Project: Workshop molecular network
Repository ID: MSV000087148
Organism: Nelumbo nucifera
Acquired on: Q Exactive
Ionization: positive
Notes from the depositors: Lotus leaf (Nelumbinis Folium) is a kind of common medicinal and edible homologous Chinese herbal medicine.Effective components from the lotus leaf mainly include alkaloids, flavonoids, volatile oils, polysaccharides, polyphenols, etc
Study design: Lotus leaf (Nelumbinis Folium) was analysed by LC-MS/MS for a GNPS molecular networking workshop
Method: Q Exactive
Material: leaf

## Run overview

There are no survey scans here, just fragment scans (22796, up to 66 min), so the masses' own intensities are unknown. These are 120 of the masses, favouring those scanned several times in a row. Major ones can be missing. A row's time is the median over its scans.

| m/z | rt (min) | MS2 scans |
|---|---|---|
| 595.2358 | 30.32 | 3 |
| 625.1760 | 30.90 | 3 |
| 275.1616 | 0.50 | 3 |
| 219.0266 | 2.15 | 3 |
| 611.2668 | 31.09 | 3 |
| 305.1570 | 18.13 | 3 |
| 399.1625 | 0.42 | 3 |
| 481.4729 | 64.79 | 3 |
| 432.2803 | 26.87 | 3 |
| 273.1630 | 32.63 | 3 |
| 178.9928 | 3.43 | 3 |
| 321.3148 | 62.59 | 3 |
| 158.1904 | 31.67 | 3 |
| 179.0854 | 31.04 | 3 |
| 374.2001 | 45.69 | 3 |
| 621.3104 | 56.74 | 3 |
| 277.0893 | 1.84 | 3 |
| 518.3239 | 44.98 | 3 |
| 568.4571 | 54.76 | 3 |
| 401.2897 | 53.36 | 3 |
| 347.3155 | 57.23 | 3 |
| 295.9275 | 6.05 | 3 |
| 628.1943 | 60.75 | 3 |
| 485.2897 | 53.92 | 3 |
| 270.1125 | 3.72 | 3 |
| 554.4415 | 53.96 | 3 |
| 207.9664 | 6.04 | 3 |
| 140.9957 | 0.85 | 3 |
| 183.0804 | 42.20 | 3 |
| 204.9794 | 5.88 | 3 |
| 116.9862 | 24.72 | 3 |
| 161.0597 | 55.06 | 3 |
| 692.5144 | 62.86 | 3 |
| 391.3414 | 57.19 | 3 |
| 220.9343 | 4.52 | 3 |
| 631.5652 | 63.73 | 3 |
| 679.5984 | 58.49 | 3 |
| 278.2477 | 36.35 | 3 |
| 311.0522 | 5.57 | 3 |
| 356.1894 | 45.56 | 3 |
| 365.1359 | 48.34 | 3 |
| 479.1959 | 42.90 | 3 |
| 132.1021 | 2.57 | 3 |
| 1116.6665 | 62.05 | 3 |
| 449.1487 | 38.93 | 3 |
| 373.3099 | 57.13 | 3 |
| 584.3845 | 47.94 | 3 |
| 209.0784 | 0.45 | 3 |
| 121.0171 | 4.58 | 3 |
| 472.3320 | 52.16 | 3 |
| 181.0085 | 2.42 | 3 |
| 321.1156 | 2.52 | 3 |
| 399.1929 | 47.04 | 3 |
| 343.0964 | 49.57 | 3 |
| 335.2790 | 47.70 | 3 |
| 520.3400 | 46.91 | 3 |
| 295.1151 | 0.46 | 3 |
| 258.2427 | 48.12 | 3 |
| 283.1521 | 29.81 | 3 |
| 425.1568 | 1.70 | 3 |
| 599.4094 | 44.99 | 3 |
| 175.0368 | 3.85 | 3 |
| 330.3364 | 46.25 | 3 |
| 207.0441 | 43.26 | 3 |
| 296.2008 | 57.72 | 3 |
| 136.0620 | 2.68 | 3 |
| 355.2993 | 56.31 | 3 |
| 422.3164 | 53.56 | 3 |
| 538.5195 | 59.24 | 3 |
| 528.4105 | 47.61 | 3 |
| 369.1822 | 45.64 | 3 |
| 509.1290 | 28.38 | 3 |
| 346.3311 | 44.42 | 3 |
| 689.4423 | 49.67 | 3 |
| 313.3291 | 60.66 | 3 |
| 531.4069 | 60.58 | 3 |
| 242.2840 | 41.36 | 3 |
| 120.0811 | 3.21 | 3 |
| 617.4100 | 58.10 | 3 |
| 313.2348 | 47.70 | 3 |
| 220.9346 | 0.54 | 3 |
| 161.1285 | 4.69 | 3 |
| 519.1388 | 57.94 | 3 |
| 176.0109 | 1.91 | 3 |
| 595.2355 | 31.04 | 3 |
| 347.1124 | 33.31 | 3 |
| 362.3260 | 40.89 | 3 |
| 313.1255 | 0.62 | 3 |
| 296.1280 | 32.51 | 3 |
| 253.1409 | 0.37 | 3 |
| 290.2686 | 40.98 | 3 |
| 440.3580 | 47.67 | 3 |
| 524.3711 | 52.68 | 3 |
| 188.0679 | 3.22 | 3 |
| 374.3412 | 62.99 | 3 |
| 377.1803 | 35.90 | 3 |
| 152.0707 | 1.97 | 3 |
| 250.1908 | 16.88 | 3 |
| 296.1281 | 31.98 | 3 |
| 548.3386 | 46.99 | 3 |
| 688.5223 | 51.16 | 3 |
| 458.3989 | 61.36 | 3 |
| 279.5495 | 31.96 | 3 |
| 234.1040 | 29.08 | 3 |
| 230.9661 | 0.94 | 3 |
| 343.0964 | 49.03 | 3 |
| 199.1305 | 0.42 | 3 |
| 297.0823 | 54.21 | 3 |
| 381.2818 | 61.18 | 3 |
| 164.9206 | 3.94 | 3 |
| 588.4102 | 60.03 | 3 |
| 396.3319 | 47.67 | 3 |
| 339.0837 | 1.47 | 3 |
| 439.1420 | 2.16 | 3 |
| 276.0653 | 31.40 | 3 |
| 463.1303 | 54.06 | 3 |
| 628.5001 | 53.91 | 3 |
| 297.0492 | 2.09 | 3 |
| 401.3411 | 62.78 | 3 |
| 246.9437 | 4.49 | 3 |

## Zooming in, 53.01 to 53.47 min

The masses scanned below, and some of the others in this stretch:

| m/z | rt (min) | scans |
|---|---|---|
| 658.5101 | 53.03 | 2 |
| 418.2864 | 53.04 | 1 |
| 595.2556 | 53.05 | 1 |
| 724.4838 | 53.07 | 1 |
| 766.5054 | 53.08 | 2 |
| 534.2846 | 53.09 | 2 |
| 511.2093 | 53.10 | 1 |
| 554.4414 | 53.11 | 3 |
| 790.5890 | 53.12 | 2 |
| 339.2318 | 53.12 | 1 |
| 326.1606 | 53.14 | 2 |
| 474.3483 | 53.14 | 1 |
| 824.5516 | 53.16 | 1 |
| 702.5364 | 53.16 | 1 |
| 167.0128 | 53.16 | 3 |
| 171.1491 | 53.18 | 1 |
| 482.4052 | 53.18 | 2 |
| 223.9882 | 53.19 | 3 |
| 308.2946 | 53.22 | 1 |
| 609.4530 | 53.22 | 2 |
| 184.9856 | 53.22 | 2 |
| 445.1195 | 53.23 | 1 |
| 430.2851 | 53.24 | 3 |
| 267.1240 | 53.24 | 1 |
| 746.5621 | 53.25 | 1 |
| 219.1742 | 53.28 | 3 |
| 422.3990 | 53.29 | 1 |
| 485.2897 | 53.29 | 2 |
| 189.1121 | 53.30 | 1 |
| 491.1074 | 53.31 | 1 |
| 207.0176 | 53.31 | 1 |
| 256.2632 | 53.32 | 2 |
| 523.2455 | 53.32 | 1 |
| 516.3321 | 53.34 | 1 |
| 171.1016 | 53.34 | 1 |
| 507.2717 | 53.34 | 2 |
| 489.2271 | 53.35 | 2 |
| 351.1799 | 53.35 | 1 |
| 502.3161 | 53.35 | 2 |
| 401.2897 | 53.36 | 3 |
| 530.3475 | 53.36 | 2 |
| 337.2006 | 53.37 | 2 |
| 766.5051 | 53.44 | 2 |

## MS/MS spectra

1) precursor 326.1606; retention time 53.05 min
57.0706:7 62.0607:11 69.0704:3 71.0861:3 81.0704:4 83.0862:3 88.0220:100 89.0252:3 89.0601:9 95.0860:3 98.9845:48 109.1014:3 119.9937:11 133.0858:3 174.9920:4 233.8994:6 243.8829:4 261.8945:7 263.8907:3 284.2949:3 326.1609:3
[M+H]+ of C17H27NOS2; a weak lead is CN(C)C(=S)Sc1cc(C(C)(C)C)c(O)c(C(C)(C)C)c1 or something close to it.
Possible structures for C17H27NOS2 [M+H]+ (probability): CN(C)C(=S)Sc1cc(C(C)(C)C)c(O)c(C(C)(C)C)c1, p=0.29; something else, p=0.71
Annotated peaks: m/z 57.0706 C4H9+; m/z 62.0607 C2H8NO+; m/z 88.0220 C3H6NS+; m/z 119.9937 C3H6NS2+; m/z 326.1609 C17H28NOS2+ precursor

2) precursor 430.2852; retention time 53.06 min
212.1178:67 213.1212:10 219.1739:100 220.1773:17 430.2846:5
Tentative composition C28H36N3O+.
Possible structures for C28H35N3O [M+H]+ (probability): CC(C)(C)c1cc(CNC(=Nc2ccccc2)Nc2ccccc2)cc(C(C)(C)C)c1O (in silico), p=0.13; something else, p=0.87
Annotated peaks: m/z 212.1178 C13H14N3+; m/z 219.1739 C15H23O+; m/z 430.2846 C28H36N3O+ precursor

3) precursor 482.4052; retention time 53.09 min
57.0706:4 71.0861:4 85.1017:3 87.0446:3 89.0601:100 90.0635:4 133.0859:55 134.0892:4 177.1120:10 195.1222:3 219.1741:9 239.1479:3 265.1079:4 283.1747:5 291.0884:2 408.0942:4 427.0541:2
Likely formula C25H52O7 ([M+NH4]+, ion C25H56NO7+). Class: Organooxygen compounds.
Possible structures for C25H52O7 [M+NH4]+ (probability): CCCCCCCCCCCCCOCCOCCOCCOCCOCCOCCO, p=0.14; CCCCCCCCCCCC(C)OCCOCCOCCOCCOCCOCCO (in silico), p=0.08; something else, p=0.78
Annotated peaks: m/z 57.0706 C4H9+; m/z 71.0861 C5H11+; m/z 219.1741 C15H23O+; m/z 283.1747 C12H27O7+ (C13H29N lost)

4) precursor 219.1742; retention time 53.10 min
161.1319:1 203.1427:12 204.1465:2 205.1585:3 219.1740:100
Likely formula C15H22O ([M+H]+, ion C15H23O+).
Possible structures for C15H22O [M+H]+ (probability): CC(C)C1=CC(C)(C)CC2C1=CC(=O)C2C (in silico), p=0.10; 2,2,3,4,5,6,7-heptamethyl-4H-1-benzofuran, CC1=C2OC(C)(C)C(C)=C2C(C)C(C)=C1C, p=0.10; something else, p=0.80
Annotated peaks: m/z 161.1319 C12H17+ (C3H6O lost); m/z 203.1427 C14H19O+ (CH4 lost); m/z 205.1585 C14H21O+ (CH2 lost); m/z 219.1740 C15H23O+ precursor

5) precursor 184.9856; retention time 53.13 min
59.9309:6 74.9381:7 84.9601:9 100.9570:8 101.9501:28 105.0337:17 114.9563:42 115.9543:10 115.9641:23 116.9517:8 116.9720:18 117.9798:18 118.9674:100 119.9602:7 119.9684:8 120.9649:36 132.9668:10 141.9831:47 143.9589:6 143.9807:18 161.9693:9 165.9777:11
Likely inorganic or metal-containing ion.

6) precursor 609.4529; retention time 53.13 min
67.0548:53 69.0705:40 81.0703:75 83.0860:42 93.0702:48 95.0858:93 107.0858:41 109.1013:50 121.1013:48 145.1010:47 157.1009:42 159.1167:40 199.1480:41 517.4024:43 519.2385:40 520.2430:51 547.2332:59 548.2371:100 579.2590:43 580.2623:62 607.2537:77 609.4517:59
The ion is C39H61O5+.
Annotated peaks: m/z 67.0548 C5H7+; m/z 69.0705 C5H9+; m/z 81.0703 C6H9+; m/z 83.0860 C6H11+; m/z 93.0702 C7H9+; m/z 95.0858 C7H11+; m/z 107.0858 C8H11+; m/z 109.1013 C8H13+; m/z 121.1013 C9H13+; m/z 145.1010 C11H13+; m/z 157.1009 C12H13+; m/z 159.1167 C12H15+; m/z 199.1480 C15H19+; m/z 609.4517 C39H61O5+ precursor

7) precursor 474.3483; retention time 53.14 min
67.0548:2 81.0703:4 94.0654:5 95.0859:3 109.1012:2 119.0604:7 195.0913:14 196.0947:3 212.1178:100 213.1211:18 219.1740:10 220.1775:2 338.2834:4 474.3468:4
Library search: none. No formula scored well. Small ions: 119.0604 C7H7N2+, 94.0654 C6H8N+.

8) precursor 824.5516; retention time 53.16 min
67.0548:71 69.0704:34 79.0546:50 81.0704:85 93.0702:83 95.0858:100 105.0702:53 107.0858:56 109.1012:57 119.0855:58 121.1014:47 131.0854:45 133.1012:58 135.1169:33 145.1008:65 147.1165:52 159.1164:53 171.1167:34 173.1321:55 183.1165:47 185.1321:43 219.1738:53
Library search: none. No formula scored well. Small ions: 173.1321 C13H17+, 171.1167 C13H15+, 147.1165 C11H15+, 145.1008 C11H13+, 135.1169 C10H15+, 133.1012 C10H13+, 131.0854 C10H11+, 121.1014 C9H13+, 119.0855 C9H11+, 109.1012 C8H13+, 107.0858 C8H11+, 105.0702 C8H9+, 95.0858 C7H11+, 93.0702 C7H9+, 81.0704 C6H9+, 79.0546 C6H7+, 69.0704 C5H9+, 67.0548 C5H7+.

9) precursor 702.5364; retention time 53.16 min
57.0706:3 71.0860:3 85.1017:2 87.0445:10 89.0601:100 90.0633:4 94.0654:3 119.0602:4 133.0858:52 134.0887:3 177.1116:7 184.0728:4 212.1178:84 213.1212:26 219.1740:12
Likely formula C35H72O12 ([M+NH4]+, ion C35H76NO12+).
Possible structures for C35H72O12 [M+NH4]+ (probability): CCCCCCCCCCCCCOCCOCCOCCOCCOCCOCCOCCOCCOCCOCCOCCO, p=0.14; something else, p=0.86
Annotated peaks: m/z 87.0445 C4H7O2+; m/z 89.0601 C4H9O2+; m/z 133.0858 C6H13O3+; m/z 177.1116 C8H17O4+; m/z 219.1740 C15H23O+

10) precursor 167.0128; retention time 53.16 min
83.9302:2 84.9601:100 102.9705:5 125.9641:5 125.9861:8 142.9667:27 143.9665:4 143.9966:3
Likely inorganic or metal-containing ion.

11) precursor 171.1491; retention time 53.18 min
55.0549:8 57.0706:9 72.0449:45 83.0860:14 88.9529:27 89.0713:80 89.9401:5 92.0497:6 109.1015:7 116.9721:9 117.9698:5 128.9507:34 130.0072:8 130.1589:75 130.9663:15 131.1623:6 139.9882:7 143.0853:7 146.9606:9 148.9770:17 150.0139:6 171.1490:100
Likely formula C9H18N2O ([M+H]+, ion C9H19N2O+).

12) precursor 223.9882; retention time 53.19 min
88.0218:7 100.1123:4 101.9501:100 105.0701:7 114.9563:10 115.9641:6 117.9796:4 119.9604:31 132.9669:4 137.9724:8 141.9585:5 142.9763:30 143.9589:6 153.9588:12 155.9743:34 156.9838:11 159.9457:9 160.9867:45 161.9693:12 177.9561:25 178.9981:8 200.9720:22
Likely inorganic or metal-containing ion.

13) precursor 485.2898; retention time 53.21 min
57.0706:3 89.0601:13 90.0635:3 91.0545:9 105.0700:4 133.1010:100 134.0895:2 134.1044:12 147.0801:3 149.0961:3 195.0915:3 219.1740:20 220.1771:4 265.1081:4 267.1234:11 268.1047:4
[M+H]+ of C29H40O6; a weak lead is CCCc1ccc(C2OC(C(O)CO)C3OC(c4ccc(CCC)cc4)OC(CCC)C3O2)cc1 or something close to it. This ion alone may not settle the call.
Annotated peaks: m/z 91.0545 C7H7+; m/z 133.1010 C10H13+; m/z 219.1740 C15H23O+; m/z 265.1081 C14H17O5+; m/z 267.1234 C14H19O5+

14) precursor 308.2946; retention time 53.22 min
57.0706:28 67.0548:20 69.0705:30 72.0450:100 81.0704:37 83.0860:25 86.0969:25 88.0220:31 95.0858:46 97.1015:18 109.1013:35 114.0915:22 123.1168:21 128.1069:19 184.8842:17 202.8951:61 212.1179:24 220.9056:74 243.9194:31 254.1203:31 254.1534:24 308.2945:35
A weak lead: FA 18:2 amide of dimethylamine, C20H37NO, [M+H]+.
Annotated peaks: m/z 57.0706 C4H9+; m/z 67.0548 C5H7+; m/z 69.0705 C5H9+; m/z 72.0450 C3H6NO+; m/z 81.0704 C6H9+; m/z 83.0860 C6H11+; m/z 86.0969 C5H12N+; m/z 95.0858 C7H11+; m/z 97.1015 C7H13+; m/z 109.1013 C8H13+ (C12H25NO lost); m/z 114.0915 C6H12NO+ (C14H26 lost); m/z 123.1168 C9H15+ (C11H23NO lost); m/z 128.1069 C7H14NO+ (C13H24 lost); m/z 308.2945 C20H38NO+ precursor

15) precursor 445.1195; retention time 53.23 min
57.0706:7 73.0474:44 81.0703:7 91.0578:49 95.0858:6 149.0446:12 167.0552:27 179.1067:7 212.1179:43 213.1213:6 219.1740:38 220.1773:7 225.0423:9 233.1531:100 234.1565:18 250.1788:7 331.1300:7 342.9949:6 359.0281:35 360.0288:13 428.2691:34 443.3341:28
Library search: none. No formula scored well. Small ions: 149.0446 C5H9O5+, 95.0858 C7H11+, 81.0703 C6H9+.

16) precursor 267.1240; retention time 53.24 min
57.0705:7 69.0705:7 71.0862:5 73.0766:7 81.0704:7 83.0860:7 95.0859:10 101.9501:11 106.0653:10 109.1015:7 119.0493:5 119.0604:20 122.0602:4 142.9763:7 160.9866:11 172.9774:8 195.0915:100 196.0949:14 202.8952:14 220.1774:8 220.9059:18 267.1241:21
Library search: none. Tentative formulas, best first: C15H15N4O+ 0.61. Top candidate: [M+H]+ of C15H14N4O. Under C15H15N4O+: peaks explained: 195.0915 C13H11N2+, 122.0602 C7H8NO+, 119.0604 C7H7N2+, 119.0493 C8H7O+, 106.0653 C7H8N+, 95.0859 C7H11+, 81.0704 C6H9+, 73.0766 C3H9N2+, 69.0705 C5H9+, 57.0705 C4H9+.

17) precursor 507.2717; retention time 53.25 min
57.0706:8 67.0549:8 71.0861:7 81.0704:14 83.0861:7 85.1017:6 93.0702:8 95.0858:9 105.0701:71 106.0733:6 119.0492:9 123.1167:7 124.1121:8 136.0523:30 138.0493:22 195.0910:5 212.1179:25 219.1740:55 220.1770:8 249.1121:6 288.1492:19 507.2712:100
Comes out with scan 13, and the two masses fit one molecule, C29H40O6, as [M+H]+ there and [M+Na]+ here. [M+Na]+ of C29H40O6, probably CCCc1ccc(C2OC(C(O)CO)C3OC(c4ccc(CCC)cc4)OC(CCC)C3O2)cc1. Class: Benzene and substituted derivatives. This ion alone may not settle the call.
Annotated peaks: m/z 57.0706 C4H9+; m/z 67.0549 C5H7+; m/z 71.0861 C5H11+; m/z 81.0704 C6H9+; m/z 83.0861 C6H11+; m/z 85.1017 C6H13+; m/z 93.0702 C7H9+; m/z 95.0858 C7H11+; m/z 105.0701 C8H9+; m/z 119.0492 C8H7O+; m/z 123.1167 C9H15+; m/z 136.0523 C8H8O2+•; m/z 212.1179 C13H17NaO+•; m/z 219.1740 C15H23O+; m/z 249.1121 C14H17O4+; m/z 288.1492 C19H21NaO+•; m/z 507.2712 C29H40NaO6+ precursor

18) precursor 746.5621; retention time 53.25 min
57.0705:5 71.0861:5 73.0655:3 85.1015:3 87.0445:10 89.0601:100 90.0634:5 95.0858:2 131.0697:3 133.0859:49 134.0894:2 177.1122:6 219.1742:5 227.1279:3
[M+NH4]+ of C37H76O13; a weak lead is CCCCCCCCCCCCCOCCOCCOCCOCCOCCOCCOCCOCCOCCOCCOCCOCCO or something close to it. Class: Organooxygen compounds.
Possible structures for C37H76O13 [M+NH4]+ (probability): CCCCCCCCCCCCCOCCOCCOCCOCCOCCOCCOCCOCCOCCOCCOCCOCCO, p=0.28; CC(C)CCCCCCCCCCOCCOCCOCCOCCOCCOCCOCCOCCOCCOCCOCCOCCO, p=0.04; something else, p=0.68
Annotated peaks: m/z 57.0705 C4H9+; m/z 71.0861 C5H11+; m/z 87.0445 C4H7O2+; m/z 89.0601 C4H9O2+; m/z 133.0859 C6H13O3+; m/z 177.1122 C8H17O4+; m/z 219.1742 C15H23O+

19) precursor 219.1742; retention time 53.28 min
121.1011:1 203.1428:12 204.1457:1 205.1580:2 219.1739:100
Likely formula C15H22O ([M+H]+, ion C15H23O+).
Possible structures for C15H22O [M+H]+ (probability): 2,2,3,4,5,6,7-heptamethyl-4H-1-benzofuran, CC1=C2OC(C)(C)C(C)=C2C(C)C(C)=C1C, p=0.28; C=C(C)C1(CCC=C=O)CCC(C)=CC1C, p=0.08; 2-[1-methyl-2,4-bis(prop-1-en-2-yl)cyclohexyl]ethenone, C=C(C)C1CCC(C)(C=C=O)C(C(=C)C)C1, p=0.07; something else, p=0.57
Annotated peaks: m/z 121.1011 C9H13+ (C6H10O lost); m/z 203.1428 C14H19O+ (CH4 lost); m/z 205.1580 C14H21O+ (CH2 lost); m/z 219.1739 C15H23O+ precursor

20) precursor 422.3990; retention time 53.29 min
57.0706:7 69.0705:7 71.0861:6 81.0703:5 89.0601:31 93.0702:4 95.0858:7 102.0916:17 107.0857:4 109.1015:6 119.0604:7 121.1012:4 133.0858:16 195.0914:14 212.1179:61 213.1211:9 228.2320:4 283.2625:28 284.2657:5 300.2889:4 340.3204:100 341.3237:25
Tentative composition C27H52NO2+.
Annotated peaks: m/z 57.0706 C4H9+; m/z 69.0705 C5H9+; m/z 71.0861 C5H11+; m/z 81.0703 C6H9+; m/z 93.0702 C7H9+; m/z 95.0858 C7H11+; m/z 107.0857 C8H11+; m/z 109.1015 C8H13+; m/z 228.2320 C14H30NO+ (C13H22O lost); m/z 283.2625 C18H35O2+ (C9H17N lost); m/z 340.3204 C21H42NO2+ (C6H10 lost)

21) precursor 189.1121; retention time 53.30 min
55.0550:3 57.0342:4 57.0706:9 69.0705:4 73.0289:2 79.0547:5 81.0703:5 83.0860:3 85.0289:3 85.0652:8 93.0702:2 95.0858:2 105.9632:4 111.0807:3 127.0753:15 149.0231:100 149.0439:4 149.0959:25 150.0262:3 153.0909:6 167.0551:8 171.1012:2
The ion is C9H17O4+. Possibly formed in the source. Some main peaks are unassigned, so the spectrum may be mixed.

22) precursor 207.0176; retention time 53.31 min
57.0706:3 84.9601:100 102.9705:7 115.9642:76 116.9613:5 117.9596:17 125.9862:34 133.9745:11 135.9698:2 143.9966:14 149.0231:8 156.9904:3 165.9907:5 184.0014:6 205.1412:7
Likely inorganic or metal-containing ion.

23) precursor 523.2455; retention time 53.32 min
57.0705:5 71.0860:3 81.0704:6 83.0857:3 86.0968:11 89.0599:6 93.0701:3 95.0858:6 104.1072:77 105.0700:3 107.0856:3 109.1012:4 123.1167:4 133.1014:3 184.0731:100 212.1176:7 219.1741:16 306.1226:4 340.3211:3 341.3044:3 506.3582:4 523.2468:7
Appears at about the same time as scan 17, and the two masses fit one molecule, C29H40O6, as [M+Na]+ there and [M+K]+ here. Without that clue: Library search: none. No formula scored well. Small ions: 104.1072 C5H14NO+, 95.0858 C7H11+, 89.0599 C4H9O2+, 86.0968 C5H12N+, 81.0704 C6H9+. Commonly read as 104.1072 (choline), though other structures fit.

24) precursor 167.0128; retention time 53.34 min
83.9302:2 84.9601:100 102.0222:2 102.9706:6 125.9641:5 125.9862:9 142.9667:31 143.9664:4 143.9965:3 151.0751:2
Likely inorganic or metal-containing ion.

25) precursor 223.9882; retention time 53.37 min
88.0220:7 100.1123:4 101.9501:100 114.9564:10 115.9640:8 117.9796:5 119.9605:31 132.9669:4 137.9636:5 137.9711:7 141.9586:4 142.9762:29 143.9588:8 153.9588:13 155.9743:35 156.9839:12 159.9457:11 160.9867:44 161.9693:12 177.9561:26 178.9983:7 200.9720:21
Likely inorganic or metal-containing ion.

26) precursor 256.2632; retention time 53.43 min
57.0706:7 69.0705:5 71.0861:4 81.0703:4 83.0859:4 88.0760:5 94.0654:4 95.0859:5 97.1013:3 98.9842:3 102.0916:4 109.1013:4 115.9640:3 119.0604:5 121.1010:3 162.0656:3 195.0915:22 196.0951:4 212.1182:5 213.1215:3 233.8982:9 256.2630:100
Likely formula C16H33NO ([M+H]+, ion C16H34NO+).

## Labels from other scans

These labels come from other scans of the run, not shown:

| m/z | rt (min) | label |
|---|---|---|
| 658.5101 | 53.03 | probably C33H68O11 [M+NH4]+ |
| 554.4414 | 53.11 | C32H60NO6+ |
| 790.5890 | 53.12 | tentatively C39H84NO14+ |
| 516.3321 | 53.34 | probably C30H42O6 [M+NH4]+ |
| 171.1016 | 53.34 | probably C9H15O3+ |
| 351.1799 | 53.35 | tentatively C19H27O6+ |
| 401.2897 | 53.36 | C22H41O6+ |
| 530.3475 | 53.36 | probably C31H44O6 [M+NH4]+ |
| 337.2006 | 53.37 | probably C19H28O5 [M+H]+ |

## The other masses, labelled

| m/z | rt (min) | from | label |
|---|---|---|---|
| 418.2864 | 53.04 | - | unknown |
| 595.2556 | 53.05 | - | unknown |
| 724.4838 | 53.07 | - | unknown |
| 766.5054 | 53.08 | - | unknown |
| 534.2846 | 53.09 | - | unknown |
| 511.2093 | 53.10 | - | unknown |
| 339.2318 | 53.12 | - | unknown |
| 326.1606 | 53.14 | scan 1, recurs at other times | tentatively CN(C)C(=S)Sc1cc(C(C)(C)C)c(O)c(C(C)(C)C)c1 or an isomer, C17H27NOS2 [M+H]+ (perhaps background, or a peak's tail) |
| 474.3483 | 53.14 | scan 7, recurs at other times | unknown (perhaps background, or a peak's tail) |
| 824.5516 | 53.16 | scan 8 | unknown |
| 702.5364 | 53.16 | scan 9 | probably C35H72O12 [M+NH4]+ |
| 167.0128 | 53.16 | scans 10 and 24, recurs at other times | probably an inorganic or metal-containing ion (perhaps background, or a peak's tail) |
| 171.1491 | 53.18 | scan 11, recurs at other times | probably C9H18N2O [M+H]+ (perhaps background, or a peak's tail) |
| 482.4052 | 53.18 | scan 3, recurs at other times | probably C25H52O7 [M+NH4]+ (perhaps background, or a peak's tail) |
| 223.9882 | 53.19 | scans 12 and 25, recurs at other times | probably an inorganic or metal-containing ion (perhaps background, or a peak's tail) |
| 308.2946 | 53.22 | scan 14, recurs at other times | tentatively FA 18:2 amide of dimethylamine, C20H37NO [M+H]+ (perhaps background, or a peak's tail) |
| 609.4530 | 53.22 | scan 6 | C39H61O5+ |
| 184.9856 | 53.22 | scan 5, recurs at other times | probably an inorganic or metal-containing ion (perhaps background, or a peak's tail) |
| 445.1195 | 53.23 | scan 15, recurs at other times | unknown (perhaps background, or a peak's tail) |
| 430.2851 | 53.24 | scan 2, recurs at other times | tentatively C28H36N3O+ (perhaps background, or a peak's tail) |
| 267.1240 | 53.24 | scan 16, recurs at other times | unknown (perhaps background, or a peak's tail) |
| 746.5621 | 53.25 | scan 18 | tentatively CCCCCCCCCCCCCOCCOCCOCCOCCOCCOCCOCCOCCOCCOCCOCCOCCO or an isomer, C37H76O13 [M+NH4]+, usually a lab contaminant |
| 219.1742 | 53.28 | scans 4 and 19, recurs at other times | probably C15H22O [M+H]+ (perhaps background, or a peak's tail) |
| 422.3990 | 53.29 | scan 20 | tentatively C27H52NO2+ |
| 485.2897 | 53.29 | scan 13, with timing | probably [M+H]+ of the molecule that gives 507.2717 (C29H40O6) |
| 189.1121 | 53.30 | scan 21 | probably C9H17O4+ (the spectrum may be mixed) |
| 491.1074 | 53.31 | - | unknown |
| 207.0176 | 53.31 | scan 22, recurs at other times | probably an inorganic or metal-containing ion (perhaps background, or a peak's tail) |
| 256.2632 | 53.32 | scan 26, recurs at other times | probably C16H33NO [M+H]+ (perhaps background, or a peak's tail) |
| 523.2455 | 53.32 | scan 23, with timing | probably [M+K]+ of the molecule that gives 507.2717 (C29H40O6) |
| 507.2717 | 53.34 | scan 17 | likely CCCc1ccc(C2OC(C(O)CO)C3OC(c4ccc(CCC)cc4)OC(CCC)C3O2)cc1, C29H40O6 [M+Na]+ |
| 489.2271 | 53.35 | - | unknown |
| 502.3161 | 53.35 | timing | probably [M+NH4]+ of the molecule that gives 507.2717 (C29H40O6) |
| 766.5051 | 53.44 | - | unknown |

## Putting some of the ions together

- At 53.34 min, 4 masses probably come from one molecule, likely CCCc1ccc(C2OC(C(O)CO)C3OC(c4ccc(CCC)cc4)OC(CCC)C3O2)cc1 (C29H40O6): 507.2717 [M+Na]+, 485.2897 [M+H]+, 502.3161 [M+NH4]+ and 523.2455 [M+K]+.